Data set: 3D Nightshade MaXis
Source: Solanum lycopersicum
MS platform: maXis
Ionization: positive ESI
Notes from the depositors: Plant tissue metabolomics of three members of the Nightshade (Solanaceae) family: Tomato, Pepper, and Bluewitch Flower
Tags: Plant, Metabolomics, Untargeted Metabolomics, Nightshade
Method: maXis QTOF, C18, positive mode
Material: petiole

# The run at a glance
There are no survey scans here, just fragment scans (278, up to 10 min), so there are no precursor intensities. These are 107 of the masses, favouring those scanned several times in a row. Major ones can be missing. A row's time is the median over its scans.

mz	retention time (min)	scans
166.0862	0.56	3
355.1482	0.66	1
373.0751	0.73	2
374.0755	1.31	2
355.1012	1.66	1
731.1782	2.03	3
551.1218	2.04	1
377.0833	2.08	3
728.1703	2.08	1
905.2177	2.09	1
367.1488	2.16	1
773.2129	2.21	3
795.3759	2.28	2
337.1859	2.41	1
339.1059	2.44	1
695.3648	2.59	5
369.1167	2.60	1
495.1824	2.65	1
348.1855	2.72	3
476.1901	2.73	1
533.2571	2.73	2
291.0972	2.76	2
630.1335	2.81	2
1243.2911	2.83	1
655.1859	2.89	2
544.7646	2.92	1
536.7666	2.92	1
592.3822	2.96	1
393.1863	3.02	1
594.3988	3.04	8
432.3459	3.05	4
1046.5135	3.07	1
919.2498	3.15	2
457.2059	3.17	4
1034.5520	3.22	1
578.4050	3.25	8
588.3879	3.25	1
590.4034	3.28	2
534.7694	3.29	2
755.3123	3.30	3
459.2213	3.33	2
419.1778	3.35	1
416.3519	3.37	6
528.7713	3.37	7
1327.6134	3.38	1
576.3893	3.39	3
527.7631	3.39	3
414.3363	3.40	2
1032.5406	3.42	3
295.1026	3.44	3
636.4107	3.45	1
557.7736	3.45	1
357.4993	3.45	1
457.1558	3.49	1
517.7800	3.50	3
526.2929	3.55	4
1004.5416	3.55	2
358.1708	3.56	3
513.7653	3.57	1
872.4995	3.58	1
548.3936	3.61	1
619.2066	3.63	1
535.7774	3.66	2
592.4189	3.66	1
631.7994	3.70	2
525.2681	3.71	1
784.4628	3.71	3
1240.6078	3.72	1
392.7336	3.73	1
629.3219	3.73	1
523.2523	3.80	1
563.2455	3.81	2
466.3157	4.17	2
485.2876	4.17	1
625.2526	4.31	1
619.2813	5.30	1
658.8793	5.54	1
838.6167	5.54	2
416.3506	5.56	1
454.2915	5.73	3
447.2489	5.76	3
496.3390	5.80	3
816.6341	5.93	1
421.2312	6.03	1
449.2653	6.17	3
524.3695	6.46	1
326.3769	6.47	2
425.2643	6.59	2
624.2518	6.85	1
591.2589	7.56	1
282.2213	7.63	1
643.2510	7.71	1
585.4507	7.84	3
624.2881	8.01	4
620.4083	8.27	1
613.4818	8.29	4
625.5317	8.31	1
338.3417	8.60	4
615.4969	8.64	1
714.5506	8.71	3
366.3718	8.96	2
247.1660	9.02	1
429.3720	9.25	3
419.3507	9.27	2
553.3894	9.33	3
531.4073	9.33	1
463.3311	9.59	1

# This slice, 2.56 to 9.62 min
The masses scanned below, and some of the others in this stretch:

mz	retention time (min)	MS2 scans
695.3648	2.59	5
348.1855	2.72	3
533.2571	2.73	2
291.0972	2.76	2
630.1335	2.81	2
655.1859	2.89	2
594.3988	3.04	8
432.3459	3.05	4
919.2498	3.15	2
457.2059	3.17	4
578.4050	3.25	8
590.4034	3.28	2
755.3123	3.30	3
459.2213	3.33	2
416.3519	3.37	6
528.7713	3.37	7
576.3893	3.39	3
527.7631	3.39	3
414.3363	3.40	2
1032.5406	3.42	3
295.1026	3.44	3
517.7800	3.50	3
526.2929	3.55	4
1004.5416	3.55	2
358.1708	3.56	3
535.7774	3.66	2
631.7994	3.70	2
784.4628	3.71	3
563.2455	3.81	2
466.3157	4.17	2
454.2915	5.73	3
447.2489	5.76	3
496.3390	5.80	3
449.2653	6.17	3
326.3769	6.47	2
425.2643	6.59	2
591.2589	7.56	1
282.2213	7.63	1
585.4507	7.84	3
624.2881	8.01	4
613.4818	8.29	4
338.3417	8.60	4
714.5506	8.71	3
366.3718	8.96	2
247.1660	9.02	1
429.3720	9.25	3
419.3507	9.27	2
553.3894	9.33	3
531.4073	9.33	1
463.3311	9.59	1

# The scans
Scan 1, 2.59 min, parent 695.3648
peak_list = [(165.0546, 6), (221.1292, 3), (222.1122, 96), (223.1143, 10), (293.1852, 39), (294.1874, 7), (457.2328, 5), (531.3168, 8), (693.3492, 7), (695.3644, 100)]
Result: Ion C37H51N4O9+, likely [M+H]+ of C37H50N4O9; structure open. Class: Phenols.
Possible structures for C37H50N4O9 [M+H]+ (probability): NCCCN(CCCCN(CCCNC(=O)CCc1ccc(O)c(O)c1)C(=O)CCc1ccc(O)c(O)c1)C(=O)CCc1ccc(O)c(O)c1 (0.19); O=C(CCc1ccc(O)c(O)c1)NCCCNCCCCN(CCCNC(=O)CCc1ccc(O)c(O)c1)C(=O)CCc1ccc(O)c(O)c1 (in silico) (0.19); none of these (0.62)
Annotated peaks: 165.0546: C9H9O3+; 222.1122: C12H16NO3+; 293.1852: C16H25N2O3+; 531.3168: C28H43N4O6+; 695.3644: C37H51N4O9+ precursor

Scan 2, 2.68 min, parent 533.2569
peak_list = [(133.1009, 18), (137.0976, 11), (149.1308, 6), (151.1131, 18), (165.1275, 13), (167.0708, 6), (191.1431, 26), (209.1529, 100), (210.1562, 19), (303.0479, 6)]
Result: Ion C25H41O12+, likely [M+H]+ of C25H40O12; structure open. Class: Fatty Acyls.
Annotated peaks: 133.1009: C10H13+; 151.1131: C10H15O+; 165.1275: C11H17O+; 167.0708: C9H11O3+; 191.1431: C13H19O+; 209.1529: C13H21O2+

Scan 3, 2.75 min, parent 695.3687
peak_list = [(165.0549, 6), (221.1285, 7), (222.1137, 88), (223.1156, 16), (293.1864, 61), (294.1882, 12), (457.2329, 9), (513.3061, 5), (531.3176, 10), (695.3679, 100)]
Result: Ion C37H51N4O9+, likely [M+H]+ of C37H50N4O9; structure open. Class: Phenols.
Possible structures for C37H50N4O9 [M+H]+ (probability): NCCCN(CCCCN(CCCNC(=O)CCc1ccc(O)c(O)c1)C(=O)CCc1ccc(O)c(O)c1)C(=O)CCc1ccc(O)c(O)c1 (0.19); O=C(CCc1ccc(O)c(O)c1)NCCCNCCCCN(CCCNC(=O)CCc1ccc(O)c(O)c1)C(=O)CCc1ccc(O)c(O)c1 (in silico) (0.19); none of these (0.62)
Annotated peaks: 165.0549: C9H9O3+; 221.1285: C12H17N2O2+; 222.1137: C12H16NO3+; 293.1864: C16H25N2O3+; 695.3679: C37H51N4O9+ precursor

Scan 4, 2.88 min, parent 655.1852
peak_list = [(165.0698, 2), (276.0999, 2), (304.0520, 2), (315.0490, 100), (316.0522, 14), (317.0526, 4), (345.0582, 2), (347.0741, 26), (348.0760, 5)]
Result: The ion is C29H35O17+. Class: Flavonoids.
Annotated peaks: 315.0490: C16H11O7+; 347.0741: C17H15O8+

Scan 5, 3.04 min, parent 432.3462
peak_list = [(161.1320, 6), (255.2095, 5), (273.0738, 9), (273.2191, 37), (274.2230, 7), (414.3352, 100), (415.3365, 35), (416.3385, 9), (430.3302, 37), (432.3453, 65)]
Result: Ion C27H46NO3+, likely [M+H]+ of C27H45NO3; structure open.
Possible structures for C27H45NO3 [M+H]+ (probability): CC1CNC2(OC3CC4C5CCC6CC(O)CCC6(C)C5CCC4(C)C3C2C)C(O)C1 (0.18); Peimine, CC1CCC2N(C1)CC1C3CC4C(CC(O)C5CC(O)CCC54C)C3CCC1C2(C)O (0.09); CC1CNC2C(C)C3C(CC4C5CCC6CC(O)CCC6(C)C5CCC43C)OC2(O)C1 (0.09); CC1CNC2(CC1O)OC1CC3C4CCC5CC(O)CCC5(C)C4CCC3(C)C1C2C (0.04); none of these (0.60)
Annotated peaks: 161.1320: C12H17+; 255.2095: C19H27+; 273.2191: C19H29O+; 414.3352: C27H44NO2+ loss of H2O; 432.3453: C27H46NO3+ precursor

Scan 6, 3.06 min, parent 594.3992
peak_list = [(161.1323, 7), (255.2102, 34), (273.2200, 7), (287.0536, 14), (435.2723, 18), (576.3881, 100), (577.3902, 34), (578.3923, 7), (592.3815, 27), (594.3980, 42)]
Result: Ion C33H56NO8+, likely [M+H]+ of C33H55NO8; structure open. Class: Steroids and steroid derivatives.
Possible structures for C33H55NO8 [M+H]+ (probability): CC1CNC2(OC3CC4C5CCC6CC(OC7OC(CO)C(O)C(O)C7O)CCC6(C)C5CCC4(C)C3C2C)C(O)C1 (in silico) (0.18); none of these (0.82)
Annotated peaks: 161.1323: C12H17+; 255.2102: C19H27+; 273.2200: C19H29O+; 287.0536: C15H11O6+; 435.2723: C25H39O6+; 576.3881: C33H54NO7+ loss of H2O; 594.3980: C33H56NO8+ precursor

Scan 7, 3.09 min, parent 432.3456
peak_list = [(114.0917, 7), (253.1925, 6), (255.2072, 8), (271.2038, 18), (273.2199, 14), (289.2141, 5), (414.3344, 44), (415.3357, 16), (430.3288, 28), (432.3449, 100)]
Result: Ion C27H46NO3+, likely [M+H]+ of C27H45NO3; structure open. Class: Steroids and steroid derivatives.
Possible structures for C27H45NO3 [M+H]+ (probability): CC1CCC2(NC1)OC1CC3C4C(O)CC5CC(O)CCC5(C)C4CCC3(C)C1C2C (0.08); CC1CCC2(NC1)OC1CC3C4CCC5CC(O)CCC5(C)C4(O)CCC3(C)C1C2C (0.05); none of these (0.87)
Annotated peaks: 114.0917: C6H12NO+; 271.2038: C19H27O+; 273.2199: C19H29O+; 289.2141: C19H29O2+; 414.3344: C27H44NO2+ loss of H2O; 432.3449: C27H46NO3+ precursor

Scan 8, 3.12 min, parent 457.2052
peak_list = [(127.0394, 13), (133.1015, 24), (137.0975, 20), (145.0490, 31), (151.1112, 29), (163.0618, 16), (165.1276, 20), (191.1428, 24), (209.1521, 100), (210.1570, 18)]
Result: Ion C22H33O10+, likely [M+H]+ of C22H32O10; structure open.
Possible structures for C22H32O10 [M+H]+ (probability): CC1=CC(=O)CC(C)(C)C1C=CC(C)OC1OC(COC(=O)CC(=O)O)C(O)C(O)C1O (in silico) (0.15); none of these (0.85)
Annotated peaks: 127.0394: C6H7O3+; 133.1015: C10H13+; 145.0490: C6H9O4+; 151.1112: C10H15O+; 165.1276: C11H17O+; 191.1428: C13H19O+; 209.1521: C13H21O2+

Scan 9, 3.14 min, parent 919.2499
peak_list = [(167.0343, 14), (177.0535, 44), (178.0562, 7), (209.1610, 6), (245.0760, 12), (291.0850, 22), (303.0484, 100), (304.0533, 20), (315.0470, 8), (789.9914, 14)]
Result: The ion is C42H47O23+.
Annotated peaks: 167.0343: C8H7O4+; 177.0535: C10H9O3+; 291.0850: C15H15O6+; 303.0484: C15H11O7+

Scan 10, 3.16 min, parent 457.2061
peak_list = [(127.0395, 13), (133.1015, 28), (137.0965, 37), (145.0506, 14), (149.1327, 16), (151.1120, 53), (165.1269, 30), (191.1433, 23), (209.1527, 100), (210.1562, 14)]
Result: Ion C22H33O10+, likely [M+H]+ of C22H32O10; structure open.
Possible structures for C22H32O10 [M+H]+ (probability): CC1=CC(=O)CC(C)(C)C1C=CC(C)OC1OC(COC(=O)CC(=O)O)C(O)C(O)C1O (in silico) (0.15); none of these (0.85)
Annotated peaks: 127.0395: C6H7O3+; 133.1015: C10H13+; 137.0965: C9H13O+; 145.0506: C6H9O4+; 149.1327: C11H17+; 151.1120: C10H15O+; 165.1269: C11H17O+; 191.1433: C13H19O+; 209.1527: C13H21O2+

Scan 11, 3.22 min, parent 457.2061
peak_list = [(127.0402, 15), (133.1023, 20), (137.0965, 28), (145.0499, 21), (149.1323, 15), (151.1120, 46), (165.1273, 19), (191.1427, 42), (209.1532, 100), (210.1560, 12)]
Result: Ion C22H33O10+, likely [M+H]+ of C22H32O10; structure open.
Possible structures for C22H32O10 [M+H]+ (probability): CC1=CC(=O)CC(C)(C)C1C=CC(C)OC1OC(COC(=O)CC(=O)O)C(O)C(O)C1O (in silico) (0.19); none of these (0.81)
Annotated peaks: 127.0402: C6H7O3+; 133.1023: C10H13+; 137.0965: C9H13O+; 145.0499: C6H9O4+; 149.1323: C11H17+; 151.1120: C10H15O+; 165.1273: C11H17O+; 191.1427: C13H19O+; 209.1532: C13H21O2+

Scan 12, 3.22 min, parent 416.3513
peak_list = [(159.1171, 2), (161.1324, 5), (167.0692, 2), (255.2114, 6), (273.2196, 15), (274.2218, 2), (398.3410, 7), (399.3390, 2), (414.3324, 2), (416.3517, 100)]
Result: C27H45NO2, [M+H]+: Tomatidine or an isomer (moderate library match). CC1CCC2(NC1)OC1CC3C4CCC5CC(O)CCC5(C)C4CCC3(C)C1C2C.
Annotated peaks: 159.1171: C12H15+; 161.1324: C12H17+; 255.2114: C19H27+; 273.2196: C19H29O+; 398.3410: C27H44NO+ loss of H2O; 416.3517: C27H46NO2+ precursor

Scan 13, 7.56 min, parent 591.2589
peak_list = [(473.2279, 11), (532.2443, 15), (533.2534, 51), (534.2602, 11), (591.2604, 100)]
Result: Best ion formula, uncertain: C30H37FN4NaO6+.
Possible structures for C30H37FN4O6 [M+Na]+ (probability): CCc1ccc(F)c(C(=O)NC(C(=O)N2CCC3(CC2)C(=O)N(C)CN3c2ccc(OCC(=O)O)cc2)C(C)C)c1 (0.23); none of these (0.77)

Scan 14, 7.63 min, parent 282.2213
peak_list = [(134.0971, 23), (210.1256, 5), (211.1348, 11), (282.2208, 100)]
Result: [M+H]+ of C20H27N; best candidate, uncertain: N-phenyl-4-(2,4,4-trimethylpentan-2-yl)aniline, CC(C)(C)CC(C)(C)c1ccc(Nc2ccccc2)cc1. Class: Benzene and substituted derivatives.
Possible structures for C20H27N [M+H]+ (probability): N-phenyl-4-(2,4,4-trimethylpentan-2-yl)aniline, CC(C)(C)CC(C)(C)c1ccc(Nc2ccccc2)cc1 (0.57); DBDPA, CC(C)(C)c1ccc(Nc2ccc(C(C)(C)C)cc2)cc1 (0.10); 4-(2-methylheptan-2-yl)-N-phenylaniline, CCCCCC(C)(C)c1ccc(Nc2ccccc2)cc1 (0.06); none of these (0.27)
Annotated peaks: 134.0971: C9H12N+; 282.2208: C20H28N+ precursor

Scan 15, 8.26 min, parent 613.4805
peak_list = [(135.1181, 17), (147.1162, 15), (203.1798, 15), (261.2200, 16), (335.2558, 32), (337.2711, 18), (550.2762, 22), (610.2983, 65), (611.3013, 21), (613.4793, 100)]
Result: The ion is C39H65O5+. Class: Glycerolipids.
Annotated peaks: 135.1181: C10H15+; 147.1162: C11H15+; 203.1798: C15H23+; 261.2200: C18H29O+; 335.2558: C21H35O3+; 337.2711: C21H37O3+; 613.4793: C39H65O5+ precursor

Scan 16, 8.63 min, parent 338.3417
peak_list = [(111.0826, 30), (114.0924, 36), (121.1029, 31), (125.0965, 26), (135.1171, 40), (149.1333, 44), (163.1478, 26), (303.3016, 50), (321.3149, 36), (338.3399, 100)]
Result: The ion is C22H44NO+.
Annotated peaks: 114.0924: C6H12NO+; 125.0965: C8H13O+; 135.1171: C10H15+; 149.1333: C11H17+; 163.1478: C12H19+; 321.3149: C22H41O+ loss of NH3; 338.3399: C22H44NO+ precursor

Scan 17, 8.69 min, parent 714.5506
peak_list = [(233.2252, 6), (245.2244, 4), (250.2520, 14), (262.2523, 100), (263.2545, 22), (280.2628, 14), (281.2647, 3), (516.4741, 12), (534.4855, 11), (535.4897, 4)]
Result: Tentatively the lipid HexCer 34:2;O3 (C40H75NO9, [M+H]+).
Annotated peaks: 233.2252: C17H29+; 250.2520: C17H32N+; 262.2523: C18H32N+; 280.2628: C18H34NO+; 534.4855: C34H64NO3+

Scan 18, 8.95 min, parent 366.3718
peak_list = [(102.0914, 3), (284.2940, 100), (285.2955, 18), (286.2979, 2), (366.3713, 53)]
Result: [M+H]+ of C24H47NO; probably N-cyclohexyloctadecanamide, CCCCCCCCCCCCCCCCCC(=O)NC1CCCCC1 or a near isomer.
Annotated peaks: 284.2940: C18H38NO+ loss of C6H10; 366.3713: C24H48NO+ precursor

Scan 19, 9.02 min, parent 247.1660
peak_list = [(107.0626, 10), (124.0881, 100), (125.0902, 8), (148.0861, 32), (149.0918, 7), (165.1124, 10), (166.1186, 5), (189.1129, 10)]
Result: Best ion formula, uncertain: C12H19N6+.
Annotated peaks: 124.0881: C6H10N3+; 148.0861: C8H10N3+ loss of C4H9N3; 165.1124: C8H13N4+ loss of C4H6N2; 189.1129: C10H13N4+ loss of C2H6N2

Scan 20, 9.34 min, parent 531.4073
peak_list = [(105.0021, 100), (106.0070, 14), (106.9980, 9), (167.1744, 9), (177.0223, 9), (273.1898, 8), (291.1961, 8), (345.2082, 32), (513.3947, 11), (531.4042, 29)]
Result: Ion C30H59O5S+, likely [M+H]+ of C30H58O5S; structure open. Much of the strong signal is not assigned to this ion.

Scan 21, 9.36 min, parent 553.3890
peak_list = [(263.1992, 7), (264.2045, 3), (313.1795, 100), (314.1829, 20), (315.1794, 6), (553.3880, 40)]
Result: Appears at about the same time as scan 20, and the two masses fit one molecule, C30H58O5S, as [M+H]+ there and [M+Na]+ here. The ion is then C30H58NaO5S+.
Possible structures for C30H58O5S [M+Na]+ (probability): Didodecyl 3,3'-sulphinylbispropionate, CCCCCCCCCCCCOC(=O)CC[S+]([O-])CCC(=O)OCCCCCCCCCCCC (0.37); none of these (0.63)
Annotated peaks: 313.1795: C15H30NaO3S+; 553.3880: C30H58NaO5S+ precursor

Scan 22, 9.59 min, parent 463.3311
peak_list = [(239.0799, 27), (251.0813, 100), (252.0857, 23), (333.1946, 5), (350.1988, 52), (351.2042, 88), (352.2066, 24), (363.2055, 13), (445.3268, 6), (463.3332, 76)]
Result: [M+H]+ of C30H42N2O2; a weak lead is 1,4-bis(octylamino)anthracene-9,10-dione, CCCCCCCCNc1ccc(NCCCCCCCC)c2c1C(=O)c1ccccc1C2=O or something close to it.
Possible structures for C30H42N2O2 [M+H]+ (probability): 1,4-bis(octylamino)anthracene-9,10-dione, CCCCCCCCNc1ccc(NCCCCCCCC)c2c1C(=O)c1ccccc1C2=O (0.26); 1,4-bis(2-ethylhexylamino)anthracene-9,10-dione, CCCCC(CC)CNc1ccc(NCC(CC)CCCC)c2c1C(=O)c1ccccc1C2=O (0.26); none of these (0.48)
Annotated peaks: 239.0799: C14H11N2O2+; 251.0813: C15H11N2O2+; 333.1946: C22H25N2O+; 351.2042: C22H27N2O2+; 363.2055: C23H27N2O2+; 463.3332: C30H43N2O2+ precursor

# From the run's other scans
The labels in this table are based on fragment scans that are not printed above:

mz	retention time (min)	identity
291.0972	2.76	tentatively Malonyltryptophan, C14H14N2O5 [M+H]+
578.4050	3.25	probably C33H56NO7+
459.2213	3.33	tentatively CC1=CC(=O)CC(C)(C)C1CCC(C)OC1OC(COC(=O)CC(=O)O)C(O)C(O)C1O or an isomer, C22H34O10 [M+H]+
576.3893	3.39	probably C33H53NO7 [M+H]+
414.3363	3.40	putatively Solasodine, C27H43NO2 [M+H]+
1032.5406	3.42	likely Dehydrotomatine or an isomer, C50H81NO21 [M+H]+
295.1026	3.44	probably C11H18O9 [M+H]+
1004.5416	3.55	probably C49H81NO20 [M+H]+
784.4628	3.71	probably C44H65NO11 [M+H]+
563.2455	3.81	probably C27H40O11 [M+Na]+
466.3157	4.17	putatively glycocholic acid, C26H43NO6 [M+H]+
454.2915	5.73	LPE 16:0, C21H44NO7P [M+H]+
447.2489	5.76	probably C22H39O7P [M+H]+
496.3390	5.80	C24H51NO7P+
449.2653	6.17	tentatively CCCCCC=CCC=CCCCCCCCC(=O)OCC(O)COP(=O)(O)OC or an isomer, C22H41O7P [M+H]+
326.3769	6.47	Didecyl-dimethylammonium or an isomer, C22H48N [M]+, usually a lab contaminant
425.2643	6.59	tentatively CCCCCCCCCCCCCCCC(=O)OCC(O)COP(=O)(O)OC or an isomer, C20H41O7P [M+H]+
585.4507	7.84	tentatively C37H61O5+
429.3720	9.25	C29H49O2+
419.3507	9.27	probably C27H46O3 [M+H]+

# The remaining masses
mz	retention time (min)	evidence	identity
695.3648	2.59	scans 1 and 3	probably C37H50N4O9 [M+H]+
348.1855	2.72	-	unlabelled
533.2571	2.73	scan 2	probably C25H40O12 [M+H]+
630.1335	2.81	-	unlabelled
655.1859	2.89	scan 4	C29H35O17+
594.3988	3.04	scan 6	probably C33H55NO8 [M+H]+
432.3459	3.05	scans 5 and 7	probably C27H45NO3 [M+H]+
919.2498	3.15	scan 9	C42H47O23+
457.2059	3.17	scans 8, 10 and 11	probably C22H32O10 [M+H]+
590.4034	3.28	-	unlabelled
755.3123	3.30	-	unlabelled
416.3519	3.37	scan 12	tentatively Tomatidine or an isomer, C27H45NO2 [M+H]+
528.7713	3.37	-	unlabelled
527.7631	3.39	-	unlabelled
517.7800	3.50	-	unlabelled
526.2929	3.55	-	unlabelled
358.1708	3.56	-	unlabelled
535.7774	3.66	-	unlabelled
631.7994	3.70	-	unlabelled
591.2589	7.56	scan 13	tentatively C30H37FN4NaO6+
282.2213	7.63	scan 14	tentatively N-phenyl-4-(2,4,4-trimethylpentan-2-yl)aniline, C20H27N [M+H]+, usually a lab contaminant
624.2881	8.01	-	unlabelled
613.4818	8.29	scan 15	C39H65O5+
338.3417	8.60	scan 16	C22H44NO+
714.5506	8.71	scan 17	tentatively HexCer 34:2;O3, C40H75NO9 [M+H]+
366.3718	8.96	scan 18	likely N-cyclohexyloctadecanamide or an isomer, C24H47NO [M+H]+, usually a lab contaminant
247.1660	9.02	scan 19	tentatively C12H19N6+
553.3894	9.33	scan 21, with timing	probably [M+Na]+ of the molecule that gives 531.4073 (C30H58O5S)
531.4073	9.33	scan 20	probably C30H58O5S [M+H]+ (the spectrum may be mixed)
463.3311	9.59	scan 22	tentatively 1,4-bis(octylamino)anthracene-9,10-dione or an isomer, C30H42N2O2 [M+H]+, usually a lab contaminant

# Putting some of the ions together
- At 9.33 min, 2 masses probably come from one molecule, C30H58O5S: 531.4073 [M+H]+ and 553.3894 [M+Na]+.